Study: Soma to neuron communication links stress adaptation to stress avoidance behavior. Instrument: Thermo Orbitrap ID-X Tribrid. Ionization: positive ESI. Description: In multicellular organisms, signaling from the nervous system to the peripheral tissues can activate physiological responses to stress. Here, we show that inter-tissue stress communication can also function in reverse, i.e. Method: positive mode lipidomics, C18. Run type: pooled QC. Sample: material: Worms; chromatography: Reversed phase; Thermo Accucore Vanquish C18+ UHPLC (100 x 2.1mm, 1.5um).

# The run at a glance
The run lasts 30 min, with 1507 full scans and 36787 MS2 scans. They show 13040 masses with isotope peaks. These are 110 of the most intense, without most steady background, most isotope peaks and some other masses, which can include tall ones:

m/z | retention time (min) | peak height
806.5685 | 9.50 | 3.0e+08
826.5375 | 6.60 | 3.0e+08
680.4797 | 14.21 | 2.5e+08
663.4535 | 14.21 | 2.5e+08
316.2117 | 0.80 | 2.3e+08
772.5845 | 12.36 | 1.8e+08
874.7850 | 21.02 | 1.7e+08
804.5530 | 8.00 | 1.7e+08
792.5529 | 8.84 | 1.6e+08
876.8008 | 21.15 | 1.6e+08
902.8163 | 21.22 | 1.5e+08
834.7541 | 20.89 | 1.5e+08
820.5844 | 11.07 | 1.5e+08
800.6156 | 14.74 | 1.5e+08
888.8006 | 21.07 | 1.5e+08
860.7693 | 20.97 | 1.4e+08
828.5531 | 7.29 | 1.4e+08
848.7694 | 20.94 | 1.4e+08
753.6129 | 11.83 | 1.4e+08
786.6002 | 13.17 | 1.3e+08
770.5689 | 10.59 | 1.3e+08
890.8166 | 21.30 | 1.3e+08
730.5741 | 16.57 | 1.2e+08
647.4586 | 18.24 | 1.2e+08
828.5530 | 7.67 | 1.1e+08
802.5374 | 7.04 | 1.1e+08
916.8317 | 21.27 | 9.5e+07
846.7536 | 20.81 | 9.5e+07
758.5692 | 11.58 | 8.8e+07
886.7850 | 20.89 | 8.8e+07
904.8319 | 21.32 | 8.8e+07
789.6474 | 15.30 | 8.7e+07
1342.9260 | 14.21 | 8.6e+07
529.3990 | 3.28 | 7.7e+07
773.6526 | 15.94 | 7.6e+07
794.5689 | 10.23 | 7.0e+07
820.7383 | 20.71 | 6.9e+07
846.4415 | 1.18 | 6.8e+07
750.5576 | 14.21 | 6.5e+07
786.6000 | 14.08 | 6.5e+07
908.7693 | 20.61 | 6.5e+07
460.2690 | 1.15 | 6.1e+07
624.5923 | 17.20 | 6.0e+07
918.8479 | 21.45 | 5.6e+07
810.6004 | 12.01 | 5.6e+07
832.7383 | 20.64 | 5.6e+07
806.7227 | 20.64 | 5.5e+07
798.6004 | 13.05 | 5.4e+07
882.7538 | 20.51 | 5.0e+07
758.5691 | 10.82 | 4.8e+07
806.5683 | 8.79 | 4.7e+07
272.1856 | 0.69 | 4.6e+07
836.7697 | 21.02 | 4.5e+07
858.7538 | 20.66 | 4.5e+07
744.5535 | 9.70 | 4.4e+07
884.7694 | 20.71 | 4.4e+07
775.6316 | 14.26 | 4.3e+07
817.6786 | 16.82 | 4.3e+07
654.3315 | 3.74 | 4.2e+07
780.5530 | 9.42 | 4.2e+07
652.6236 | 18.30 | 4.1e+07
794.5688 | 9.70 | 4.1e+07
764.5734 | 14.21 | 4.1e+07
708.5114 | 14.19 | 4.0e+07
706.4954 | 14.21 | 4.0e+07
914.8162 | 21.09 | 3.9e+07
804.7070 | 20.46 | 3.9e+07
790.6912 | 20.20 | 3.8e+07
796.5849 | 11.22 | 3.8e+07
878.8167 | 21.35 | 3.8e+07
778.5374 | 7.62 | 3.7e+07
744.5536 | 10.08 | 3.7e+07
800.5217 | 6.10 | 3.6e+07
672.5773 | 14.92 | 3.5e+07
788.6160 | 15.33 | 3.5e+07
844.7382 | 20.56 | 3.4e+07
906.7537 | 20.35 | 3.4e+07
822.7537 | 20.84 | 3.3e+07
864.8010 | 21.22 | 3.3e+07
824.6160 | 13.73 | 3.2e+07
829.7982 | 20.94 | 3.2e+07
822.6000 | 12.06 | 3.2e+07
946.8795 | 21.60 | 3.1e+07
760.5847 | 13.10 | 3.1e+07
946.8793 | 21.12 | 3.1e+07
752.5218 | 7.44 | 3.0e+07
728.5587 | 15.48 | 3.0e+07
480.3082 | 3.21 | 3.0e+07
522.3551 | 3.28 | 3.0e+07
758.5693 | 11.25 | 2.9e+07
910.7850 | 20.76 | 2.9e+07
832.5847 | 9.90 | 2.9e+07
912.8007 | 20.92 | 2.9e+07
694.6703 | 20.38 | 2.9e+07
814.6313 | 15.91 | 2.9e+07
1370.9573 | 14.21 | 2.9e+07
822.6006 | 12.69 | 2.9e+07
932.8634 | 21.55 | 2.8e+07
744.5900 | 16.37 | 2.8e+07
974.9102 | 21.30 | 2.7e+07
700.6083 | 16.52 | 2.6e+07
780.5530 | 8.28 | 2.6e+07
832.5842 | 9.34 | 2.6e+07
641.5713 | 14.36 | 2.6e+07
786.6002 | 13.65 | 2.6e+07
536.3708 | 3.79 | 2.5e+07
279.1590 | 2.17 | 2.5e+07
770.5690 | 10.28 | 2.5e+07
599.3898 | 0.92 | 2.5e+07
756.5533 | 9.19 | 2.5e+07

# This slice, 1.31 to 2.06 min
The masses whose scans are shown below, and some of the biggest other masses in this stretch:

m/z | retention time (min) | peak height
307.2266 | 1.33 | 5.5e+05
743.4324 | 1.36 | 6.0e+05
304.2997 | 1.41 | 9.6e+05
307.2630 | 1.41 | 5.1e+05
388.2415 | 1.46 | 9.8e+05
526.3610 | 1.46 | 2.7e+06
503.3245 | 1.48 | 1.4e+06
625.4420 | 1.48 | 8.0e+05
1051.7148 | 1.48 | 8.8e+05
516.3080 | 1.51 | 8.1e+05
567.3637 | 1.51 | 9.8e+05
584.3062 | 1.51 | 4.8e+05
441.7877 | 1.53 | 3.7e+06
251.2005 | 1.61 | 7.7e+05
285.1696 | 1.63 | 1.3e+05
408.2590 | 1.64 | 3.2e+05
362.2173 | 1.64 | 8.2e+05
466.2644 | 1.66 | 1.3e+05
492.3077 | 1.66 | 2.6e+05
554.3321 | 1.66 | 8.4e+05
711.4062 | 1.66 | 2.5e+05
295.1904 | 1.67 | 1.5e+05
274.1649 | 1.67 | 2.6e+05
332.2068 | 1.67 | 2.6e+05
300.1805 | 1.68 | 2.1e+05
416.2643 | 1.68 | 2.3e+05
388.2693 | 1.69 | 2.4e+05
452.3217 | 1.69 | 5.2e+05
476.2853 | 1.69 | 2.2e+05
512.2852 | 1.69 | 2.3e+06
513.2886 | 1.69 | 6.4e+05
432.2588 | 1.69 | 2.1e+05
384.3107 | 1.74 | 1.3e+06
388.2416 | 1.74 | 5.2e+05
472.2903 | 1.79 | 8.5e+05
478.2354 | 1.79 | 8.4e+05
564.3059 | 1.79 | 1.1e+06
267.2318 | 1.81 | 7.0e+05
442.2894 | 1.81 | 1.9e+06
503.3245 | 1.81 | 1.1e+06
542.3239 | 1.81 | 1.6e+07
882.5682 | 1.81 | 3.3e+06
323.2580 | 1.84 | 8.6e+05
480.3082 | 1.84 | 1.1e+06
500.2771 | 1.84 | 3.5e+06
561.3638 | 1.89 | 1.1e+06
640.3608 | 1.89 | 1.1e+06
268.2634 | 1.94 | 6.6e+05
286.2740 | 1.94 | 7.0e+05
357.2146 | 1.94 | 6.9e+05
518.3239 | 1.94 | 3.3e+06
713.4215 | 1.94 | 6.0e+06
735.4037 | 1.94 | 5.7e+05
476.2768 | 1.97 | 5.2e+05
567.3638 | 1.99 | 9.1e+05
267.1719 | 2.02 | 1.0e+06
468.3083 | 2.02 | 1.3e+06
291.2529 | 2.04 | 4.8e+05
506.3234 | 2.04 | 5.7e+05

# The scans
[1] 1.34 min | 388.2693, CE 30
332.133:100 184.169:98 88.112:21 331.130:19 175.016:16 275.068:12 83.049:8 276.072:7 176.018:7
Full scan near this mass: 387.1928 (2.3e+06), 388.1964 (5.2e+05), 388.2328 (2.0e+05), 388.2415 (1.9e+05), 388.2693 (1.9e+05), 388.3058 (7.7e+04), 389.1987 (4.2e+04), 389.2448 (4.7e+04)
Small ions: 88.112 C5H14N+, 83.049 C5H7O+. No confident formula. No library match. The spectrum may be mixed.

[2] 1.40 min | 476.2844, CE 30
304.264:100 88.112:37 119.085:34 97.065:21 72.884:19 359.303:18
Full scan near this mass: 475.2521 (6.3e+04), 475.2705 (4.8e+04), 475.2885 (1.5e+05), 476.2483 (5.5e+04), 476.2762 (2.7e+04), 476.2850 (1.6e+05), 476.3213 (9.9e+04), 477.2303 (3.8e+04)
Small ions: 119.085 C9H11+, 97.065 C6H9O+, 88.112 C5H14N+. No confident formula. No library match. The spectrum may be mixed.

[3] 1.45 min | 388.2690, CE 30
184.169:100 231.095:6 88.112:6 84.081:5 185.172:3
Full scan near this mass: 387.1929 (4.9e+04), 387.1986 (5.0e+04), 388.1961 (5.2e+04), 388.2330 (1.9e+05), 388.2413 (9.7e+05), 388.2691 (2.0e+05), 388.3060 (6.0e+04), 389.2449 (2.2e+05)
Ion formula probably C20H38NO6+. A better scan would help confirm this. (p = 0.75) The spectrum may be mixed.

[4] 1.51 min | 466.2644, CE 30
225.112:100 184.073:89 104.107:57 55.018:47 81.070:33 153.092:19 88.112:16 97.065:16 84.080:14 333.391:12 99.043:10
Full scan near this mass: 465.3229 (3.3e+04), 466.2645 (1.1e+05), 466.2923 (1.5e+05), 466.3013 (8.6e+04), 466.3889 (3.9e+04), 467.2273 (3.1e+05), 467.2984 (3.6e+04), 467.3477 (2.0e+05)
Small ions: 104.107 C5H14NO+, 88.112 C5H14N+, 84.080 C5H10N+, 81.070 C6H9+, 55.018 C3H3O+. Often a marker: 104.107 (choline); isomers are possible. No confident formula. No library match. The spectrum may be mixed.

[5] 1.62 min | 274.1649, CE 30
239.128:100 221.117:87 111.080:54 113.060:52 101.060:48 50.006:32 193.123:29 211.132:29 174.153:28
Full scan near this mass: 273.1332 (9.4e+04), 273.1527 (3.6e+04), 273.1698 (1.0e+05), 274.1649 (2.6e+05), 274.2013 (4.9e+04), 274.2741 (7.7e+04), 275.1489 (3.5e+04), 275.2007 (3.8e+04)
Peaks explained: 239.128 C13H19O4+, 221.117 C13H17O3+. Ion C13H24NO5+, likely [M+NH4]+ of C13H20O5; structure open. (p = 0.93)

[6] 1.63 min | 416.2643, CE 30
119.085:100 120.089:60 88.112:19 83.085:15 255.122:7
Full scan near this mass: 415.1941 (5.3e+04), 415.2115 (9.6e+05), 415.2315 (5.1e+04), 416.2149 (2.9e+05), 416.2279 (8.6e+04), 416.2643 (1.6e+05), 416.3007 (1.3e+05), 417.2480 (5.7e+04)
Small ions: 119.085 C9H11+, 88.112 C5H14N+, 83.085 C6H11+. No confident formula. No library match. The spectrum may be mixed.

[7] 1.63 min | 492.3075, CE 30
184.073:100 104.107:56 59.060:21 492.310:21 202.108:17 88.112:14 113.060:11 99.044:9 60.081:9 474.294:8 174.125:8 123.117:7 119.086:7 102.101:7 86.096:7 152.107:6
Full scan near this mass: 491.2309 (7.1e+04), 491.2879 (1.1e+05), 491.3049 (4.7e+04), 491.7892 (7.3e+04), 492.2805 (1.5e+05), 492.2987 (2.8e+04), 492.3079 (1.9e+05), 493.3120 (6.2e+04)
A weak lead: LPC 16:2, C24H46NO7P, [M+H]+. (p = 0.56) The spectrum may be mixed.

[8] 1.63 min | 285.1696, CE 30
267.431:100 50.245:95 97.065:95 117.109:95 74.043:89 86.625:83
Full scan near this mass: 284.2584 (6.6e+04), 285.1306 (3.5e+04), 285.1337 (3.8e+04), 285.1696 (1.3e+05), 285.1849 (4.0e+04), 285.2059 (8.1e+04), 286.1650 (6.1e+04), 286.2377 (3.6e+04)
Composition C15H25O5+; not identified further. A better scan would help confirm this. Much of the strong signal is not assigned to this ion. The spectrum may be mixed.

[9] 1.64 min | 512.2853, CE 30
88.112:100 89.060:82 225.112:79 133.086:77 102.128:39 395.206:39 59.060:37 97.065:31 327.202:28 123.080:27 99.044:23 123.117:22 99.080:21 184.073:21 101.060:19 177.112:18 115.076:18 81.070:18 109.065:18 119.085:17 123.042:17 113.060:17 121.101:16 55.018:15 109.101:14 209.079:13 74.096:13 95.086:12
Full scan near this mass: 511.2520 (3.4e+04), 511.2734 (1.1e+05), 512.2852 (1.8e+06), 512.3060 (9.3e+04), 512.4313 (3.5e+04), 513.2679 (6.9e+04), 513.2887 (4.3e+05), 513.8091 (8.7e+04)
Peaks explained: 225.112 C12H17O4+, 133.086 C6H13O3+, 89.060 C4H9O2+. Ion formula probably C26H42NO9+. (p = 0.81)

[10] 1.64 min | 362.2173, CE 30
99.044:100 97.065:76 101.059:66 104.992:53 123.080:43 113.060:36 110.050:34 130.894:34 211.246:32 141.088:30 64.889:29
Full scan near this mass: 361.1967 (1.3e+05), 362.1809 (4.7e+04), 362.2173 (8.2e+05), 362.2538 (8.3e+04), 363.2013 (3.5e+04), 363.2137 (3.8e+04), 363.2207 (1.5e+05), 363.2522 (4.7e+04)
Ion C17H32NO7+, likely [M+NH4]+ of C17H28O7; structure open. A better scan would help confirm this. (p = 0.75)

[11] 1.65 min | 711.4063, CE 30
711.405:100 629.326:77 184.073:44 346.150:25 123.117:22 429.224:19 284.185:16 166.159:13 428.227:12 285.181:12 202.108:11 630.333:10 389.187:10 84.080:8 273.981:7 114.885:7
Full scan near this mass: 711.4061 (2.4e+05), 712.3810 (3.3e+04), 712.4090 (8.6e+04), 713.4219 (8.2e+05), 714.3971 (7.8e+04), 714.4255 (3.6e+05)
Small ions: 166.159 C11H20N+, 123.117 C9H15+, 84.080 C5H10N+. No confident formula. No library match.

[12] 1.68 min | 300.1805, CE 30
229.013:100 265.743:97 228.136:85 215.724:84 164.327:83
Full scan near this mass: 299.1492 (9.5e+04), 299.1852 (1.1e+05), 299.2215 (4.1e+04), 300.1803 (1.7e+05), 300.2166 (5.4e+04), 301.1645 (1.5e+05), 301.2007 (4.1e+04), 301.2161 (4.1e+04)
Composition C15H26NO5+; not identified further. A better scan would help confirm this. Much of the strong signal is not assigned to this ion.

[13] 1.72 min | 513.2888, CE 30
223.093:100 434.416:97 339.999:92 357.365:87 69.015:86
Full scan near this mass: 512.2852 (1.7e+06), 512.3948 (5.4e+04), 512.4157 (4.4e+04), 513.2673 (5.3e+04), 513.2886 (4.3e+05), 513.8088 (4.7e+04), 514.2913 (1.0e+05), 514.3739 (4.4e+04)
Ion formula probably C26H42NO9+. The selected precursor is its M+1 isotope peak.

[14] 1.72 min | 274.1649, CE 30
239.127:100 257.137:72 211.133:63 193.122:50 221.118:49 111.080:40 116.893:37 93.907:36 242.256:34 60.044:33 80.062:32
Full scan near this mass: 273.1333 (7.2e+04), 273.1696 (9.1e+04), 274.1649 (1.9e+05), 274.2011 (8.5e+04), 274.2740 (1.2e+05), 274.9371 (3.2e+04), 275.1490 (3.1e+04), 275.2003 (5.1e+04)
Composition C13H24NO5+; not identified further. (p = 1.00)

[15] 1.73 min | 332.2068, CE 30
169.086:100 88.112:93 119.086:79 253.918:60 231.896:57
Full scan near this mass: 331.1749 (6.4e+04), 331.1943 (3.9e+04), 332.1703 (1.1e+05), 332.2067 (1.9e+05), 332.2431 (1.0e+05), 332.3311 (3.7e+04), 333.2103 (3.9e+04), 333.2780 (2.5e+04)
Ion formula probably C16H30NO6+. A better scan would help confirm this. (p = 0.83) The spectrum may be mixed.

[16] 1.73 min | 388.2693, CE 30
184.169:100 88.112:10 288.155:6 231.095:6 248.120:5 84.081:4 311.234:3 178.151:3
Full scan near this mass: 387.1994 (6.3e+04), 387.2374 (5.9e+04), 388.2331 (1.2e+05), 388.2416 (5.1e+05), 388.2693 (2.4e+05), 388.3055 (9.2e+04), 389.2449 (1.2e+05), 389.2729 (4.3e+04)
Ion formula probably C20H38NO6+. A better scan would help confirm this. (p = 0.75) The spectrum may be mixed.

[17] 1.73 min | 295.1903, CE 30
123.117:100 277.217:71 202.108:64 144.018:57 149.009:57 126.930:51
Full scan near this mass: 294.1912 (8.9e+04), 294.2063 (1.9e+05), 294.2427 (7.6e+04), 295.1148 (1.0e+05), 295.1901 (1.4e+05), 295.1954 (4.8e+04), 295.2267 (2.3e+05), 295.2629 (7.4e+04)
Ion formula probably C17H27O4+. A better scan would help confirm this. The spectrum may be mixed.

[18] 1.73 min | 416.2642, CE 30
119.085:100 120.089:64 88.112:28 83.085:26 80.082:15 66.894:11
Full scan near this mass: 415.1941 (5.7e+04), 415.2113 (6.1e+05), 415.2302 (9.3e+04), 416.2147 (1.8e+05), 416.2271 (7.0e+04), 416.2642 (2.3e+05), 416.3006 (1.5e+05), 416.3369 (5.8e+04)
Small ions: 119.085 C9H11+, 88.112 C5H14N+, 83.085 C6H11+. No confident formula. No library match. The spectrum may be mixed.

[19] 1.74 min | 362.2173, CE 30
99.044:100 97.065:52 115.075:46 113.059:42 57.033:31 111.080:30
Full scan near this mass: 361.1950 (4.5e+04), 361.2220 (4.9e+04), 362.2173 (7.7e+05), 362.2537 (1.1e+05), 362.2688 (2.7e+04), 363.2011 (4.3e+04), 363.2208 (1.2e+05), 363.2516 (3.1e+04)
Fragment formulas: 99.044 C5H7O2+, 97.065 C6H9O+. Composition C17H32NO7+; not identified further. (p = 0.97)

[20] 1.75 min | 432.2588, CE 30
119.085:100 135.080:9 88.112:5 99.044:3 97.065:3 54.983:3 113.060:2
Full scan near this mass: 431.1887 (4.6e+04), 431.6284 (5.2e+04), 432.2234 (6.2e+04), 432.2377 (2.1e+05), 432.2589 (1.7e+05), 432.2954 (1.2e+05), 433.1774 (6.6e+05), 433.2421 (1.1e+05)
Small ions: 135.080 C9H11O+, 119.085 C9H11+. No confident formula. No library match. The spectrum may be mixed.

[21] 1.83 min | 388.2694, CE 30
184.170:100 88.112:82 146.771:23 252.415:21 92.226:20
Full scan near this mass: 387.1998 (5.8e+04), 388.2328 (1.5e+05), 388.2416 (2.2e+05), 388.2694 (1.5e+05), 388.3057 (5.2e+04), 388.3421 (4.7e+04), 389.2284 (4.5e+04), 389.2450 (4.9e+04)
Ion formula probably C20H38NO6+. A better scan would help confirm this. (p = 0.71) The spectrum may be mixed.

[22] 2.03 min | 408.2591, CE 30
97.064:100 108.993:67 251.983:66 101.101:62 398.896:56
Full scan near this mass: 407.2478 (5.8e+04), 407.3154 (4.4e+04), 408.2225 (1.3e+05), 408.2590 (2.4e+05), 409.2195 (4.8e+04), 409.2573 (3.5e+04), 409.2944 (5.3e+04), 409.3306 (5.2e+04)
Ion formula probably C19H38NO8+. Another ion of the same compound would help confirm this. Much of the strong signal is not assigned to this ion.

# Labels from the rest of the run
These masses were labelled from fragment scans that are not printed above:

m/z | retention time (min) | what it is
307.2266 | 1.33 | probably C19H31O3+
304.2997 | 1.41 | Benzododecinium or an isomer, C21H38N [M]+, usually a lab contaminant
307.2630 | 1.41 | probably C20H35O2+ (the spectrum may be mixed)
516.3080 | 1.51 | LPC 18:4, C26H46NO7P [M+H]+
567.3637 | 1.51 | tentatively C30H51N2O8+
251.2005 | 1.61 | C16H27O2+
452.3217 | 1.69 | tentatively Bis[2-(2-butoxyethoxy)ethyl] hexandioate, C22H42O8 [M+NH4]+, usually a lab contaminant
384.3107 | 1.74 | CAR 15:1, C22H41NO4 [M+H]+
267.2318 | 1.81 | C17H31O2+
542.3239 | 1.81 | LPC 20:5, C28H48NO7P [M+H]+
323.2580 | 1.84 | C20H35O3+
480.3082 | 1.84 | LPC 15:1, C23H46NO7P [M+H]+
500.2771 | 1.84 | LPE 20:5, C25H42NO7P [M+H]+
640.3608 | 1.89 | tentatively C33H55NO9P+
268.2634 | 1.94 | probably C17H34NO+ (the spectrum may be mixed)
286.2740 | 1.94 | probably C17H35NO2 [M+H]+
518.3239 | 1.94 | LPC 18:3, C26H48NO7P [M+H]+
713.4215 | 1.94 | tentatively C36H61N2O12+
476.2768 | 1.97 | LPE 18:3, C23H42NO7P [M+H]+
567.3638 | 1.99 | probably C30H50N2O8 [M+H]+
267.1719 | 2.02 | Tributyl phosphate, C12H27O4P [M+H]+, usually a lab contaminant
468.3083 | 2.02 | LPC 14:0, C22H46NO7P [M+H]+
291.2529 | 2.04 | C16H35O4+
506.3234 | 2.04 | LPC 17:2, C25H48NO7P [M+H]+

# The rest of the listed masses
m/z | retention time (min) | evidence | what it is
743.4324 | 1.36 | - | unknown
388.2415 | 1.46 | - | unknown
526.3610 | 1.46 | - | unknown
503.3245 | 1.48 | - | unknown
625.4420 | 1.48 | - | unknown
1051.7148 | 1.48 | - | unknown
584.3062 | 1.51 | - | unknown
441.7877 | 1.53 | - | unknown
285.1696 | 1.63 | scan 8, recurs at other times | probably C15H25O5+ (the spectrum may be mixed) (perhaps background, or a peak's tail)
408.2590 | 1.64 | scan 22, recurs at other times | tentatively C19H38NO8+ (the spectrum may be mixed) (perhaps background, or a peak's tail)
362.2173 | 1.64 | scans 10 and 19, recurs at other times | probably C17H28O7 [M+NH4]+ (perhaps background, or a peak's tail)
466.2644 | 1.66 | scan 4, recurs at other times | unknown (perhaps background, or a peak's tail)
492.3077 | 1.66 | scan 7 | tentatively LPC 16:2, C24H46NO7P [M+H]+ (the spectrum may be mixed)
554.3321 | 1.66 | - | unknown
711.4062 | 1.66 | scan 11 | unknown
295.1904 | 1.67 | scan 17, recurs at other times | tentatively C17H27O4+ (the spectrum may be mixed) (perhaps background, or a peak's tail)
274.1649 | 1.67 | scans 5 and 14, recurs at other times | probably C13H20O5 [M+NH4]+ (perhaps background, or a peak's tail)
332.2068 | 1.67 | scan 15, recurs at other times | tentatively C16H30NO6+ (the spectrum may be mixed) (perhaps background, or a peak's tail)
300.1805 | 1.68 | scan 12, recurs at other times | probably C15H26NO5+ (the spectrum may be mixed) (perhaps background, or a peak's tail)
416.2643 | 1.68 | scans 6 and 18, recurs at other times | unknown (perhaps background, or a peak's tail)
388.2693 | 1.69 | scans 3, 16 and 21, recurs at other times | tentatively C20H38NO6+ (the spectrum may be mixed) (perhaps background, or a peak's tail)
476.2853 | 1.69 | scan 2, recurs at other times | unknown (perhaps background, or a peak's tail)
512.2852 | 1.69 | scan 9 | tentatively C26H42NO9+
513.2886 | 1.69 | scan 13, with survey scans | probably an isotope peak of 512.2852
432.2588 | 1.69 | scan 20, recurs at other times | unknown (perhaps background, or a peak's tail)
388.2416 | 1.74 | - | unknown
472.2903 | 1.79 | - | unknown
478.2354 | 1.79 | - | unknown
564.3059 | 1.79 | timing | probably [M+Na]+ of the molecule that gives 542.3239 (LPC 20:5)
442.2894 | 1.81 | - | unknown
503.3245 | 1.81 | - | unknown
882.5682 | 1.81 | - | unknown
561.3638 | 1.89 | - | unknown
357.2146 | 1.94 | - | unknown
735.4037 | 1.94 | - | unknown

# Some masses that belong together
- At 1.81 min, 2 masses probably come from one molecule, LPC 20:5 (C28H48NO7P): 542.3239 [M+H]+ and 564.3059 [M+Na]+.